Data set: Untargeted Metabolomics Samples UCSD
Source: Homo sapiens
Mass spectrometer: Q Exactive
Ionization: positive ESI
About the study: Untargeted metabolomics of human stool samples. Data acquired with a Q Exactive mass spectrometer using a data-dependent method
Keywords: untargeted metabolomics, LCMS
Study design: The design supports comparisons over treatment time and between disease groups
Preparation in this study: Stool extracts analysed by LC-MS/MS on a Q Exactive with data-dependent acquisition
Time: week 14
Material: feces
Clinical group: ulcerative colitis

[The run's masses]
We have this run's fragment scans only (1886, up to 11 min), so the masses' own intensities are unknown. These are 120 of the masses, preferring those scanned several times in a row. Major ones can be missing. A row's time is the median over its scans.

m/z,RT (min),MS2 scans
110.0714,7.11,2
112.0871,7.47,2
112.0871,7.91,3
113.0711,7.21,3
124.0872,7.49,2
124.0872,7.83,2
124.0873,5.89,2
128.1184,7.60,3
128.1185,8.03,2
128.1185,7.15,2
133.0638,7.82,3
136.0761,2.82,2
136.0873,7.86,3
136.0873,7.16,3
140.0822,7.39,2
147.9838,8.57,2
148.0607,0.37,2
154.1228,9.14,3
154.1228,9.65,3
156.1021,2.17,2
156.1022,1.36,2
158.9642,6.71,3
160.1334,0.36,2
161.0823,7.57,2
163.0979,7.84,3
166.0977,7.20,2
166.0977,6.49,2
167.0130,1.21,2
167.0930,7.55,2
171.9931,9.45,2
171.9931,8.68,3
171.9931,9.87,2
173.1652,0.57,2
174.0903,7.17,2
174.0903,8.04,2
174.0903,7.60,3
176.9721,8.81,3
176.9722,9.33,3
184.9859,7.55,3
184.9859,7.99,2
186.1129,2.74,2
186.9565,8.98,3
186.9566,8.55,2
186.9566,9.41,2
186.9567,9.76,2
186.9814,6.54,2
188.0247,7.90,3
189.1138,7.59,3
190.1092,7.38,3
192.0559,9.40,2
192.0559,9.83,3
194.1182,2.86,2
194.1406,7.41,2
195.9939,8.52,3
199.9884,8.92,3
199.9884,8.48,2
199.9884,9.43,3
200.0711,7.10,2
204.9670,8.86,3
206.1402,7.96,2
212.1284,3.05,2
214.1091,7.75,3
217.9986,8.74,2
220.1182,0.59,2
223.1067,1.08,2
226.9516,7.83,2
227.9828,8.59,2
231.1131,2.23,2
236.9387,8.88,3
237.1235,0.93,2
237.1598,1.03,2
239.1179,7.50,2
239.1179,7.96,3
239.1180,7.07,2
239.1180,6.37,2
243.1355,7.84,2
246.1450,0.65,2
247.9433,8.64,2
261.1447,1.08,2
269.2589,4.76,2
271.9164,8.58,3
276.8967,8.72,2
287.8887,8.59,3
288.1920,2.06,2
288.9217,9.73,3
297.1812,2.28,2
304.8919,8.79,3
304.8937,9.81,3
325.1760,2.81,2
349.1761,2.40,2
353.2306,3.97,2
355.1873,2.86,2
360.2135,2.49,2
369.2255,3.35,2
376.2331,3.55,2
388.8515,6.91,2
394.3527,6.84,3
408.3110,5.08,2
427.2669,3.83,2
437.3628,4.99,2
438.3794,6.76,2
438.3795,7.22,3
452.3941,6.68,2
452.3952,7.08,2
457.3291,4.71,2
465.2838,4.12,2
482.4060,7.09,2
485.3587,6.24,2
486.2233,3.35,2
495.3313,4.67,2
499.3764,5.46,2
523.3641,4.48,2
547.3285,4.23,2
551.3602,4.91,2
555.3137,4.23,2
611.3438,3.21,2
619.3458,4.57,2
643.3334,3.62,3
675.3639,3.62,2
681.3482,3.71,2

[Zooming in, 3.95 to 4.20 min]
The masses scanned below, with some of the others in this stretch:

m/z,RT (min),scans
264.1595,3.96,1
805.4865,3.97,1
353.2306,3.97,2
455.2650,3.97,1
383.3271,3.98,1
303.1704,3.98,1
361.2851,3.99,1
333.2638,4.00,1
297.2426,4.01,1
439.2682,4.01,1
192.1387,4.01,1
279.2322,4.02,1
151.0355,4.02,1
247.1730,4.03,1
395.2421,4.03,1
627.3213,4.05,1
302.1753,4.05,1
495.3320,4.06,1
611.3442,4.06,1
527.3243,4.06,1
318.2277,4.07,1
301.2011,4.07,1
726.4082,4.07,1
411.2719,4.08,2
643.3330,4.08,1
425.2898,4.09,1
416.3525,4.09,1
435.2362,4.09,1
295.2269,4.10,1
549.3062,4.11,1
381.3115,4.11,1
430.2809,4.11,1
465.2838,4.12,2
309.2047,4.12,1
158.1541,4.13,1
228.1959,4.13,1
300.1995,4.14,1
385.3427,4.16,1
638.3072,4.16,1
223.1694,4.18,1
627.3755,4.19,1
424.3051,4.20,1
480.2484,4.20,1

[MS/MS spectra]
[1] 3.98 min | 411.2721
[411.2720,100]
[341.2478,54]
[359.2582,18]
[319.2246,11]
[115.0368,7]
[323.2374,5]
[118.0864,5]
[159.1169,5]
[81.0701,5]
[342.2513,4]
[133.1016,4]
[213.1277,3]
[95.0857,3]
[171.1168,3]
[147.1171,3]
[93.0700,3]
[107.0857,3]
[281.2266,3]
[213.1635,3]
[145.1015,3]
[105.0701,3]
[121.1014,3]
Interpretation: Small ions: 171.1168 C13H15+, 159.1169 C12H15+, 147.1171 C11H15+, 145.1015 C11H13+, 133.1016 C10H13+, 118.0864 C5H12NO2+, 107.0857 C8H11+, 105.0701 C8H9+, 95.0857 C7H11+, 93.0700 C7H9+, 81.0701 C6H9+. No confident formula. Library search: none.

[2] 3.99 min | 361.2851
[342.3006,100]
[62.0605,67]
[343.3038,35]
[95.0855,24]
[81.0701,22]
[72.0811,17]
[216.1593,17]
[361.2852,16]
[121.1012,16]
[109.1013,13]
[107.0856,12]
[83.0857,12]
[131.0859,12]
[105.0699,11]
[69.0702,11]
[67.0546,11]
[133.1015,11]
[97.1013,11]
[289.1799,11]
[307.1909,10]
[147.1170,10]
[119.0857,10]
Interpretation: Tentative composition C22H37N2O2+.
Ranked candidates for C22H36N2O2 [M+H]+:
  CC1CC2C3CCC(=O)C3(C)CCC2C2(C)CCC(=NOCCN)CC12, p=48%
  something else, p=52%
Peaks:
  m/z 62.0605 C2H8NO+
  m/z 67.0546 C5H7+
  m/z 69.0702 C5H9+
  m/z 72.0811 C4H10N+
  m/z 81.0701 C6H9+
  m/z 83.0857 C6H11+
  m/z 95.0855 C7H11+
  m/z 97.1013 C7H13+
  m/z 105.0699 C8H9+
  m/z 107.0856 C8H11+
  m/z 109.1013 C8H13+
  m/z 119.0857 C9H11+
  m/z 121.1012 C9H13+
  m/z 131.0859 C10H11+
  m/z 133.1015 C10H13+
  m/z 147.1170 C11H15+
  m/z 361.2852 C22H37N2O2+ (precursor)

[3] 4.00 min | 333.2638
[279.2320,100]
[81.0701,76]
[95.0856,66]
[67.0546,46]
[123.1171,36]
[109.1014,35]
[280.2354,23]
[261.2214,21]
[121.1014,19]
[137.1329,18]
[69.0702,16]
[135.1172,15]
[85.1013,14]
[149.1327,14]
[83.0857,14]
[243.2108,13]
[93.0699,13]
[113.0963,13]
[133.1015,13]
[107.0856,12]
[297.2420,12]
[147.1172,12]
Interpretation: Ion C18H37O5+, likely [M+H]+ of C18H36O5; structure open. Class: Fatty Acyls.
Ranked candidates for C18H36O5 [M+H]+:
  CCCCCC(O)C(O)CC(O)CCCCCCCCC(=O)O (in silico), p=5%
  9,10,13-trihydroxystearic acid, CCCCCC(O)CCC(O)C(O)CCCCCCCC(=O)O, p=4%
  9,12,13-trihydroxyoctadecanoic acid, CCCCCC(O)C(O)CCC(O)CCCCCCCC(=O)O (in silico), p=3%
  something else, p=88%
Peaks:
  m/z 67.0546 C5H7+
  m/z 69.0702 C5H9+
  m/z 81.0701 C6H9+
  m/z 83.0857 C6H11+
  m/z 85.1013 C6H13+
  m/z 93.0699 C7H9+
  m/z 95.0856 C7H11+
  m/z 107.0856 C8H11+
  m/z 109.1014 C8H13+
  m/z 113.0963 C7H13O+
  m/z 121.1014 C9H13+
  m/z 123.1171 C9H15+
  m/z 133.1015 C10H13+
  m/z 135.1172 C10H15+
  m/z 137.1329 C10H17+
  m/z 147.1172 C11H15+
  m/z 149.1327 C11H17+
  m/z 243.2108 C18H27+
  m/z 261.2214 C18H29O+
  m/z 279.2320 C18H31O2+ loss of 3 H2O
  m/z 297.2420 C18H33O3+ loss of 2 H2O

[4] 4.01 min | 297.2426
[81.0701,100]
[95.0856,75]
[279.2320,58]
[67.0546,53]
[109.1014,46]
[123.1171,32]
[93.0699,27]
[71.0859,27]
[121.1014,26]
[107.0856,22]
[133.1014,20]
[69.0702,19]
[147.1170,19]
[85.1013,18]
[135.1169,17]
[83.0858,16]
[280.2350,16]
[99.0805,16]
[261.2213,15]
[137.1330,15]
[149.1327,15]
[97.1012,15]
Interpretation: Comes out with scan 3, and the two masses fit one molecule, C18H36O5, as [M+H]+ there and [M+H-2H2O]+ here. From this scan alone: A weak lead: FA 18:1;O2, C18H34O4, [M+H-H2O]+.
Peaks:
  m/z 67.0546 C5H7+
  m/z 69.0702 C5H9+
  m/z 71.0859 C5H11+
  m/z 81.0701 C6H9+
  m/z 83.0858 C6H11+
  m/z 85.1013 C6H13+
  m/z 93.0699 C7H9+
  m/z 95.0856 C7H11+
  m/z 97.1012 C7H13+
  m/z 99.0805 C6H11O+ loss of C12H22O2
  m/z 107.0856 C8H11+ loss of C10H22O3
  m/z 109.1014 C8H13+ loss of C10H20O3
  m/z 121.1014 C9H13+ loss of C9H20O3
  m/z 123.1171 C9H15+ loss of C9H18O3
  m/z 133.1014 C10H13+
  m/z 135.1169 C10H15+ loss of C8H18O3
  m/z 137.1330 C10H17+ loss of C8H16O3
  m/z 147.1170 C11H15+
  m/z 149.1327 C11H17+ loss of C7H16O3
  m/z 261.2213 C18H29O+ loss of 2 H2O
  m/z 279.2320 C18H31O2+ loss of H2O

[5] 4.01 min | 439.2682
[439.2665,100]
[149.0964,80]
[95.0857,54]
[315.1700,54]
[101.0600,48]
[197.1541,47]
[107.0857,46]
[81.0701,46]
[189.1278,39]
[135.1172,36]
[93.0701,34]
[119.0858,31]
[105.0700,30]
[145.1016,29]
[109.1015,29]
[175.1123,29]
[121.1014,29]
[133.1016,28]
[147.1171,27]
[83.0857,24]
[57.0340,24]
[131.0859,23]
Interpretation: Small ions: 149.0964 C10H13O+, 147.1171 C11H15+, 145.1016 C11H13+, 135.1172 C10H15+, 133.1016 C10H13+, 131.0859 C10H11+, 121.1014 C9H13+, 119.0858 C9H11+, 109.1015 C8H13+, 107.0857 C8H11+, 105.0700 C8H9+, 101.0600 C5H9O2+, 95.0857 C7H11+, 93.0701 C7H9+, 83.0857 C6H11+, 81.0701 C6H9+, 57.0340 C3H5O+. No confident formula. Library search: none.

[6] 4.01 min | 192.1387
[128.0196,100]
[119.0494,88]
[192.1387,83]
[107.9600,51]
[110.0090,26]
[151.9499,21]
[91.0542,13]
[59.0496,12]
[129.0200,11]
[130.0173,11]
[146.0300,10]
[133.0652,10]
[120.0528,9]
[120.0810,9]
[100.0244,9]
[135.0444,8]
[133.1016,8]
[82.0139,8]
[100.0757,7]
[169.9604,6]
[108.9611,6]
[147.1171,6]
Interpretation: The ion is C12H18NO+. Some main peaks are unassigned, so the spectrum may be mixed.

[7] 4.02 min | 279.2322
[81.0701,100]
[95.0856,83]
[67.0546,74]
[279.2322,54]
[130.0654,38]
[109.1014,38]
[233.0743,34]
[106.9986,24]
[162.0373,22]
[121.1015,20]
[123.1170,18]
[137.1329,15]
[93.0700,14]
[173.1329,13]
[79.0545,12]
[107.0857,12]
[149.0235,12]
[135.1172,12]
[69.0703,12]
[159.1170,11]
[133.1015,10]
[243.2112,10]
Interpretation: The ion is C18H31O2+. Class: Fatty Acyls.
Peaks:
  m/z 67.0546 C5H7+
  m/z 69.0703 C5H9+
  m/z 79.0545 C6H7+
  m/z 81.0701 C6H9+ loss of C12H22O2
  m/z 93.0700 C7H9+ loss of C11H22O2
  m/z 95.0856 C7H11+ loss of C11H20O2
  m/z 107.0857 C8H11+ loss of C10H20O2
  m/z 109.1014 C8H13+ loss of C10H18O2
  m/z 121.1015 C9H13+ loss of C9H18O2
  m/z 123.1170 C9H15+ loss of C9H16O2
  m/z 133.1015 C10H13+ loss of C8H18O2
  m/z 135.1172 C10H15+ loss of C8H16O2
  m/z 137.1329 C10H17+ loss of C8H14O2
  m/z 243.2112 C18H27+ loss of 2 H2O
  m/z 279.2322 C18H31O2+ (precursor)

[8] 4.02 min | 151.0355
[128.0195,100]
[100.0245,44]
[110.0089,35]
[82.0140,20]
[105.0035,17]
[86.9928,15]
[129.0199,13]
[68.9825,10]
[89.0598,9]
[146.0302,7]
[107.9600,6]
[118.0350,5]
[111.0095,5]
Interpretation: Reads as magnesium adduct ion (MgC5H7N2O2+).

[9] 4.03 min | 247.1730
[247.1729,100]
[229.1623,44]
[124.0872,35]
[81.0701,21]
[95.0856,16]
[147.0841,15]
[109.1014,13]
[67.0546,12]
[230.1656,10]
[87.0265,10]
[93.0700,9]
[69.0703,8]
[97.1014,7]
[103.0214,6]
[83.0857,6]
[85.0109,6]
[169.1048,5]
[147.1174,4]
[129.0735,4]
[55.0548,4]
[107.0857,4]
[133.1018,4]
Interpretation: The ion at 124.0872 would be the monomer if this is a proton-bound dimer. Mass differences fit H2O to 229.1623. Small ions: 97.1014 C7H13+, 83.0857 C6H11+, 69.0703 C5H9+, 55.0548 C4H7+. No confident formula. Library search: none.

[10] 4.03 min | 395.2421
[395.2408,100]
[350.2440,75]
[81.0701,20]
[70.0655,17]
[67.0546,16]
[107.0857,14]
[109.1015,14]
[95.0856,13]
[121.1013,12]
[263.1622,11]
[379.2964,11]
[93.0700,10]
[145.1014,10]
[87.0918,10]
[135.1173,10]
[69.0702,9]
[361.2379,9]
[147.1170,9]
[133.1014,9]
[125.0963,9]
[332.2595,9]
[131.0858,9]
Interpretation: Small ions: 147.1170 C11H15+, 145.1014 C11H13+, 135.1173 C10H15+, 133.1014 C10H13+, 131.0858 C10H11+, 125.0963 C8H13O+, 121.1013 C9H13+, 109.1015 C8H13+, 107.0857 C8H11+, 95.0856 C7H11+, 93.0700 C7H9+, 87.0918 C4H11N2+, 81.0701 C6H9+, 70.0655 C4H8N+, 69.0702 C5H9+, 67.0546 C5H7+. No confident formula. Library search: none.

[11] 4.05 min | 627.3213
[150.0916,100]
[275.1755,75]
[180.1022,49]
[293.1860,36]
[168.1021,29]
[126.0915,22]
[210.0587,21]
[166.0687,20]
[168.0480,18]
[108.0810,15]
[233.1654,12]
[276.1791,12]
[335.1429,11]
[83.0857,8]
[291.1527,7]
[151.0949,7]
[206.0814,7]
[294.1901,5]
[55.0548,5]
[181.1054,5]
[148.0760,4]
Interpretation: Tentative composition C33H47N4O6S+.
Peaks:
  m/z 55.0548 C4H7+
  m/z 83.0857 C6H11+
  m/z 108.0810 C7H10N+
  m/z 126.0915 C7H12NO+
  m/z 148.0760 C9H10NO+
  m/z 150.0916 C9H12NO+
  m/z 166.0687 C9H12NS+
  m/z 168.0480 C8H10NOS+
  m/z 168.1021 C9H14NO2+
  m/z 180.1022 C10H14NO2+
  m/z 206.0814 C11H12NO3+
  m/z 210.0587 C10H12NO2S+
  m/z 233.1654 C14H21N2O+
  m/z 275.1755 C16H23N2O2+
  m/z 291.1527 C16H23N2OS+
  m/z 293.1860 C16H25N2O3+

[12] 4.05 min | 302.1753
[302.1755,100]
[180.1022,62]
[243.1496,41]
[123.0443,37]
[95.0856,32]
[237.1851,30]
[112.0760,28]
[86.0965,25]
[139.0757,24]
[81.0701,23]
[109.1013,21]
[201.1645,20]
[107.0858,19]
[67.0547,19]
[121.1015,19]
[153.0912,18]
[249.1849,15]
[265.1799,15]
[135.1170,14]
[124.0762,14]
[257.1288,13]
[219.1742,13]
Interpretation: Ion C18H24NO3+, likely [M+H]+ of C18H23NO3; structure open. This scan alone may not settle the call.
Ranked candidates for C18H23NO3 [M+H]+:
  O=C(C=CC=CCCc1ccc(O)c(O)c1)N1CCCCC1 (in silico), p=15%
  something else, p=85%
Peaks:
  m/z 67.0547 C5H7+
  m/z 81.0701 C6H9+
  m/z 86.0965 C5H12N+
  m/z 95.0856 C7H11+
  m/z 107.0858 C8H11+ loss of C10H13NO3
  m/z 109.1013 C8H13+ loss of C10H11NO3
  m/z 112.0760 C6H10NO+ loss of C12H14O2
  m/z 121.1015 C9H13+ loss of C9H11NO3
  m/z 123.0443 C7H7O2+ loss of C11H17NO
  m/z 124.0762 C7H10NO+ loss of C11H14O2
  m/z 135.1170 C10H15+ loss of C8H9NO3
  m/z 139.0757 C8H11O2+ loss of C10H13NO
  m/z 153.0912 C9H13O2+ loss of C9H11NO
  m/z 180.1022 C10H14NO2+ loss of C8H10O
  m/z 201.1645 C15H21+ loss of C3H3NO3
  m/z 219.1742 C15H23O+ loss of C3HNO2
  m/z 302.1755 C18H24NO3+ (precursor)

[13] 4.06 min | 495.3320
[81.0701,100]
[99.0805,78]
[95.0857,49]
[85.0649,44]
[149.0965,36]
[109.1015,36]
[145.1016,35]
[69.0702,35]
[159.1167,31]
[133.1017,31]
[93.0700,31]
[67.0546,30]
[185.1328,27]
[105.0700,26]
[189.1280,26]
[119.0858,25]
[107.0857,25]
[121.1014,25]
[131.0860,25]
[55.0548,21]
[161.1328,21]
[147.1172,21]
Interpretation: The ion is C28H47O7+.
Ranked candidates for C28H46O7 [M+H]+:
  Pladienolide A, CCC(O)C(C)C1OC1CC(C)C=CC=C(C)C1OC(=O)CC(O)CCC(C)(O)C(O)C=CC1C, p=10%
  CCC(O)C(C)C1OC1CC(C)C=CC=CC1OC(=O)C(C)C(O)CCC(C)(O)C(O)C=CC1C, p=7%
  CCC(O)C(C)C1OC1CC(C)(O)C=CC=C(C)C1OC(=O)CC(O)CCC(C)(O)CC=CC1C, p=4%
  CCC(O)C(C)C1OC1CC(C)C=CC=C(C)C1OC(=O)CC(O)CCC(C)(O)CCC(=O)C1C, p=3%
  something else, p=76%
Peaks:
  m/z 55.0548 C4H7+
  m/z 67.0546 C5H7+
  m/z 69.0702 C5H9+
  m/z 81.0701 C6H9+
  m/z 85.0649 C5H9O+
  m/z 93.0700 C7H9+
  m/z 95.0857 C7H11+
  m/z 99.0805 C6H11O+
  m/z 105.0700 C8H9+
  m/z 107.0857 C8H11+
  m/z 109.1015 C8H13+
  m/z 119.0858 C9H11+
  m/z 121.1014 C9H13+
  m/z 131.0860 C10H11+
  m/z 133.1017 C10H13+
  m/z 145.1016 C11H13+
  m/z 147.1172 C11H15+
  m/z 149.0965 C10H13O+
  m/z 159.1167 C12H15+
  m/z 161.1328 C12H17+
  m/z 185.1328 C14H17+
  m/z 189.1280 C13H17O+

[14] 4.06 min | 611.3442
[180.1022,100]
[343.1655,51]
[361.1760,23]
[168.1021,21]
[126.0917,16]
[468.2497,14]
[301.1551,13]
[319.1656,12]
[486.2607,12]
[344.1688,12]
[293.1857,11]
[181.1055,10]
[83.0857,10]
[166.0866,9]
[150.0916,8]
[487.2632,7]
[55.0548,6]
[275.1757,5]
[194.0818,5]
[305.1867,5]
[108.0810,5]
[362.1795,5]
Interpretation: Ion C33H47N4O7+, likely [M+H]+ of C33H46N4O7; structure open. Class: Tetrapyrroles and derivatives.
Peaks:
  m/z 55.0548 C4H7+
  m/z 83.0857 C6H11+
  m/z 108.0810 C7H10N+
  m/z 126.0917 C7H12NO+
  m/z 150.0916 C9H12NO+
  m/z 166.0866 C9H12NO2+
  m/z 168.1021 C9H14NO2+
  m/z 180.1022 C10H14NO2+
  m/z 194.0818 C10H12NO3+
  m/z 275.1757 C16H23N2O2+
  m/z 293.1857 C16H25N2O3+
  m/z 301.1551 C17H21N2O3+
  m/z 305.1867 C17H25N2O3+
  m/z 319.1656 C17H23N2O4+
  m/z 343.1655 C19H23N2O4+
  m/z 361.1760 C19H25N2O5+
  m/z 468.2497 C26H34N3O5+ loss of C7H13NO2
  m/z 486.2607 C26H36N3O6+ loss of C7H11NO

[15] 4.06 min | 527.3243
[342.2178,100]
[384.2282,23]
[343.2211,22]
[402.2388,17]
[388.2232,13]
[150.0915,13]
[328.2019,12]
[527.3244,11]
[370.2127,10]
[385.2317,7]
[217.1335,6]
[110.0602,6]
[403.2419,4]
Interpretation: Small ions: 150.0915 C9H12NO+, 110.0602 C6H8NO+. No confident formula. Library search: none.

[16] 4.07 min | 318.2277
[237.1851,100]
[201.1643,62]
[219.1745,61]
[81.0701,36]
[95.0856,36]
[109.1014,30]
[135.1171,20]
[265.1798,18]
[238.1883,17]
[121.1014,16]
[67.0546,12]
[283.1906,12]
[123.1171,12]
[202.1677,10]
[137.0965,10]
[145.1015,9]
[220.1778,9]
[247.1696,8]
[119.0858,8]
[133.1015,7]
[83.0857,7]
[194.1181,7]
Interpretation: Ion C16H32NO5+, likely [M+NH4]+ of C16H28O5; structure open.
Peaks:
  m/z 67.0546 C5H7+
  m/z 81.0701 C6H9+
  m/z 83.0857 C6H11+
  m/z 95.0856 C7H11+
  m/z 109.1014 C8H13+
  m/z 119.0858 C9H11+
  m/z 121.1014 C9H13+
  m/z 123.1171 C9H15+ loss of C7H17NO5
  m/z 133.1015 C10H13+
  m/z 135.1171 C10H15+
  m/z 137.0965 C9H13O+
  m/z 145.1015 C11H13+
  m/z 201.1643 C15H21+
  m/z 219.1745 C15H23O+
  m/z 237.1851 C15H25O2+
  m/z 247.1696 C16H23O2+
  m/z 265.1798 C16H25O3+ loss of 2 H2O + NH3
  m/z 283.1906 C16H27O4+ loss of H2O + NH3

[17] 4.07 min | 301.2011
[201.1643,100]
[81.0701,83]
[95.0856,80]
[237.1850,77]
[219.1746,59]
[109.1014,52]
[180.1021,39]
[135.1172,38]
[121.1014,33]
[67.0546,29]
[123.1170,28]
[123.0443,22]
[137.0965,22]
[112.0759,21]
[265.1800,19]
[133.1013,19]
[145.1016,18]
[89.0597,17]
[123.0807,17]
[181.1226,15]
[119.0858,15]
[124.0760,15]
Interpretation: Comes out with scan 16, and the two masses fit one molecule, C16H28O5, as [M+NH4]+ there and [M+H]+ here. Going by this scan only: Mass differences fit 2 H2O to 265.1800, CH2O2 + H2O to 237.1850. Small ions: 137.0965 C9H13O+, 135.1172 C10H15+, 124.0760 C7H10NO+, 123.1170 C9H15+, 123.0807 C8H11O+, 121.1014 C9H13+, 112.0759 C6H10NO+, 109.1014 C8H13+, 95.0856 C7H11+, 89.0597 C4H9O2+, 81.0701 C6H9+, 67.0546 C5H7+. No confident formula. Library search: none.

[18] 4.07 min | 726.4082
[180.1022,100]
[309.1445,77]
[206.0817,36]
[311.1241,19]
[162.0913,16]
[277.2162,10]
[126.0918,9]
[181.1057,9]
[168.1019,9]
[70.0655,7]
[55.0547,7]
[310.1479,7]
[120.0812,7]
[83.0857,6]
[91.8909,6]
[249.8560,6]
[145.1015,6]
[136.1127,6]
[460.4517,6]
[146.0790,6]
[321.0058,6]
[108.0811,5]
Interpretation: Small ions: 145.1015 C11H13+, 136.1127 C9H14N+, 126.0918 C7H12NO+, 120.0812 C8H10N+, 108.0811 C7H10N+, 83.0857 C6H11+, 70.0655 C4H8N+, 55.0547 C4H7+. No confident formula. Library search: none.

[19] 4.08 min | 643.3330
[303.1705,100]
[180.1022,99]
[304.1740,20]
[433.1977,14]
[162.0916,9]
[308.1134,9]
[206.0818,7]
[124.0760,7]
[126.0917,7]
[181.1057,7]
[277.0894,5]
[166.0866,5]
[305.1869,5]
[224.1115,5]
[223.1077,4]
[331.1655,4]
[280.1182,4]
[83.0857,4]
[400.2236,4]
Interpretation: Small ions: 166.0866 C9H12NO2+, 126.0917 C7H12NO+, 124.0760 C7H10NO+. No confident formula. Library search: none.

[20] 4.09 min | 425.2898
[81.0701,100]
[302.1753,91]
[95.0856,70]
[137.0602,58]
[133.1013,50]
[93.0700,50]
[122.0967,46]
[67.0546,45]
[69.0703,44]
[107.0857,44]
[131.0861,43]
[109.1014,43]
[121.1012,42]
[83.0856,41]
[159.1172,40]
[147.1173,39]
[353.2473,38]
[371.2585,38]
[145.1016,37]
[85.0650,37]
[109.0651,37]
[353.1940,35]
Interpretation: Ion C24H41O6+, likely [M+H]+ of C24H40O6; structure open.
Peaks:
  m/z 67.0546 C5H7+
  m/z 69.0703 C5H9+
  m/z 81.0701 C6H9+
  m/z 83.0856 C6H11+
  m/z 85.0650 C5H9O+
  m/z 93.0700 C7H9+
  m/z 95.0856 C7H11+
  m/z 107.0857 C8H11+
  m/z 109.0651 C7H9O+
  m/z 109.1014 C8H13+
  m/z 121.1012 C9H13+
  m/z 131.0861 C10H11+
  m/z 133.1013 C10H13+
  m/z 137.0602 C8H9O2+
  m/z 145.1016 C11H13+
  m/z 147.1173 C11H15+
  m/z 159.1172 C12H15+
  m/z 353.2473 C24H33O2+
  m/z 371.2585 C24H35O3+ loss of 3 H2O

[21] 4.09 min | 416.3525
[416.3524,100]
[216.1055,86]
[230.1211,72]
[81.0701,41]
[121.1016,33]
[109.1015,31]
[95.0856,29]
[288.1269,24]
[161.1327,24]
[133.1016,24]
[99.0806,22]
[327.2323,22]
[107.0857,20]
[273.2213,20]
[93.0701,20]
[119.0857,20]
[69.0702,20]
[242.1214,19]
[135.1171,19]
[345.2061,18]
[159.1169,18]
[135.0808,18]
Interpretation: The ion is C27H46NO2+.
Peaks:
  m/z 69.0702 C5H9+
  m/z 81.0701 C6H9+
  m/z 93.0701 C7H9+
  m/z 95.0856 C7H11+
  m/z 99.0806 C6H11O+
  m/z 107.0857 C8H11+
  m/z 109.1015 C8H13+
  m/z 119.0857 C9H11+
  m/z 121.1016 C9H13+
  m/z 133.1016 C10H13+
  m/z 135.0808 C9H11O+
  m/z 135.1171 C10H15+
  m/z 159.1169 C12H15+
  m/z 161.1327 C12H17+
  m/z 273.2213 C19H29O+ loss of C8H17NO
  m/z 416.3524 C27H46NO2+ (precursor)

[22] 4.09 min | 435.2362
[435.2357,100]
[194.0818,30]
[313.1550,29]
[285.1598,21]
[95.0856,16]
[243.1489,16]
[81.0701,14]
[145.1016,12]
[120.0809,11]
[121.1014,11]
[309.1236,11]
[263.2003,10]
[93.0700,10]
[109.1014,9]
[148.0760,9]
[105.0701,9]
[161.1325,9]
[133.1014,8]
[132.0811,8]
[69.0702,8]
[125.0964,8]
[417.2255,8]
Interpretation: Mass differences fit H2O to 417.2255. Small ions: 161.1325 C12H17+, 145.1016 C11H13+, 133.1014 C10H13+, 132.0811 C9H10N+, 125.0964 C8H13O+, 121.1014 C9H13+, 120.0809 C8H10N+, 109.1014 C8H13+, 105.0701 C8H9+, 95.0856 C7H11+, 93.0700 C7H9+, 81.0701 C6H9+, 69.0702 C5H9+. No confident formula. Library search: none.

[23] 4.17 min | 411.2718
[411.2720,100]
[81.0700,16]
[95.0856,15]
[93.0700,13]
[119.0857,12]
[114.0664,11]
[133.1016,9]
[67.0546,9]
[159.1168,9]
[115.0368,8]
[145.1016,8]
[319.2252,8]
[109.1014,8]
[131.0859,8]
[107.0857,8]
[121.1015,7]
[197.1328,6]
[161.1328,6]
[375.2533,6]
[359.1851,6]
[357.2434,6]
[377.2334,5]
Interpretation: Small ions: 161.1328 C12H17+, 159.1168 C12H15+, 145.1016 C11H13+, 133.1016 C10H13+, 131.0859 C10H11+, 121.1015 C9H13+, 119.0857 C9H11+, 114.0664 C4H8N3O+, 109.1014 C8H13+, 107.0857 C8H11+, 95.0856 C7H11+, 93.0700 C7H9+, 81.0700 C6H9+, 67.0546 C5H7+. Ranked ion formulas (unconfirmed): C19H35N6O4+, score 0.23. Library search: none.

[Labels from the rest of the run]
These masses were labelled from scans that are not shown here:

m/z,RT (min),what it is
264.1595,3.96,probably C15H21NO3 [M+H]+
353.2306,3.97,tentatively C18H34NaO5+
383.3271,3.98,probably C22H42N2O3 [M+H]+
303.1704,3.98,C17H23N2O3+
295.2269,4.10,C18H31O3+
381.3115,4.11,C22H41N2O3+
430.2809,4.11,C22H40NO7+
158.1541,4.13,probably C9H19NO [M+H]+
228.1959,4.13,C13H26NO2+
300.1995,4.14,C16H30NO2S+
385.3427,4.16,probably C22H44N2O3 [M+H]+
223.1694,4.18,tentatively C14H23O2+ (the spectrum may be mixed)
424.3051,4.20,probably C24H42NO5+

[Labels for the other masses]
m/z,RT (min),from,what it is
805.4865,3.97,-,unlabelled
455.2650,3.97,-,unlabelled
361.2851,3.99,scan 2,tentatively C22H37N2O2+
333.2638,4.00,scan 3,probably C18H36O5 [M+H]+
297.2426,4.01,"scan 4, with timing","tentatively FA 18:1;O2, C18H34O4 [M+H-H2O]+, though it may just be [M+H-2H2O]+ of the molecule that gives 333.2638 (C18H36O5)"
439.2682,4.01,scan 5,unlabelled
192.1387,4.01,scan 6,probably C12H18NO+ (the spectrum may be mixed)
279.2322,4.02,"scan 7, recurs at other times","C18H31O2+ (perhaps background, or a peak's tail)"
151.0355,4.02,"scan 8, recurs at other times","probably a magnesium adduct ion (perhaps background, or a peak's tail)"
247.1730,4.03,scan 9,unlabelled
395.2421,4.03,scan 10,unlabelled
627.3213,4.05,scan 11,tentatively C33H47N4O6S+
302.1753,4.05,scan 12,probably C18H23NO3 [M+H]+
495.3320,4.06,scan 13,C28H47O7+
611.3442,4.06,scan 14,probably C33H46N4O7 [M+H]+
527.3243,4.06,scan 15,unlabelled
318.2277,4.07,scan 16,probably C16H28O5 [M+NH4]+
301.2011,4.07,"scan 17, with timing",probably [M+H]+ of the molecule that gives 318.2277 (C16H28O5)
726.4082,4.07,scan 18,unlabelled
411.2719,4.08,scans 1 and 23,unlabelled
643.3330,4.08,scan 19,unlabelled
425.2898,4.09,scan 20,probably C24H40O6 [M+H]+
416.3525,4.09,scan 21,C27H46NO2+
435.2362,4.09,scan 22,unlabelled
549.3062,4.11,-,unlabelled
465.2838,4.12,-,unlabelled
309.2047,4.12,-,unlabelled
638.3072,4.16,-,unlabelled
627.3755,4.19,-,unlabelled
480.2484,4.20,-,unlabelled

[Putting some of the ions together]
- At 4.07 min, 2 masses probably come from one molecule, C16H28O5: 318.2277 [M+NH4]+ and 301.2011 [M+H]+.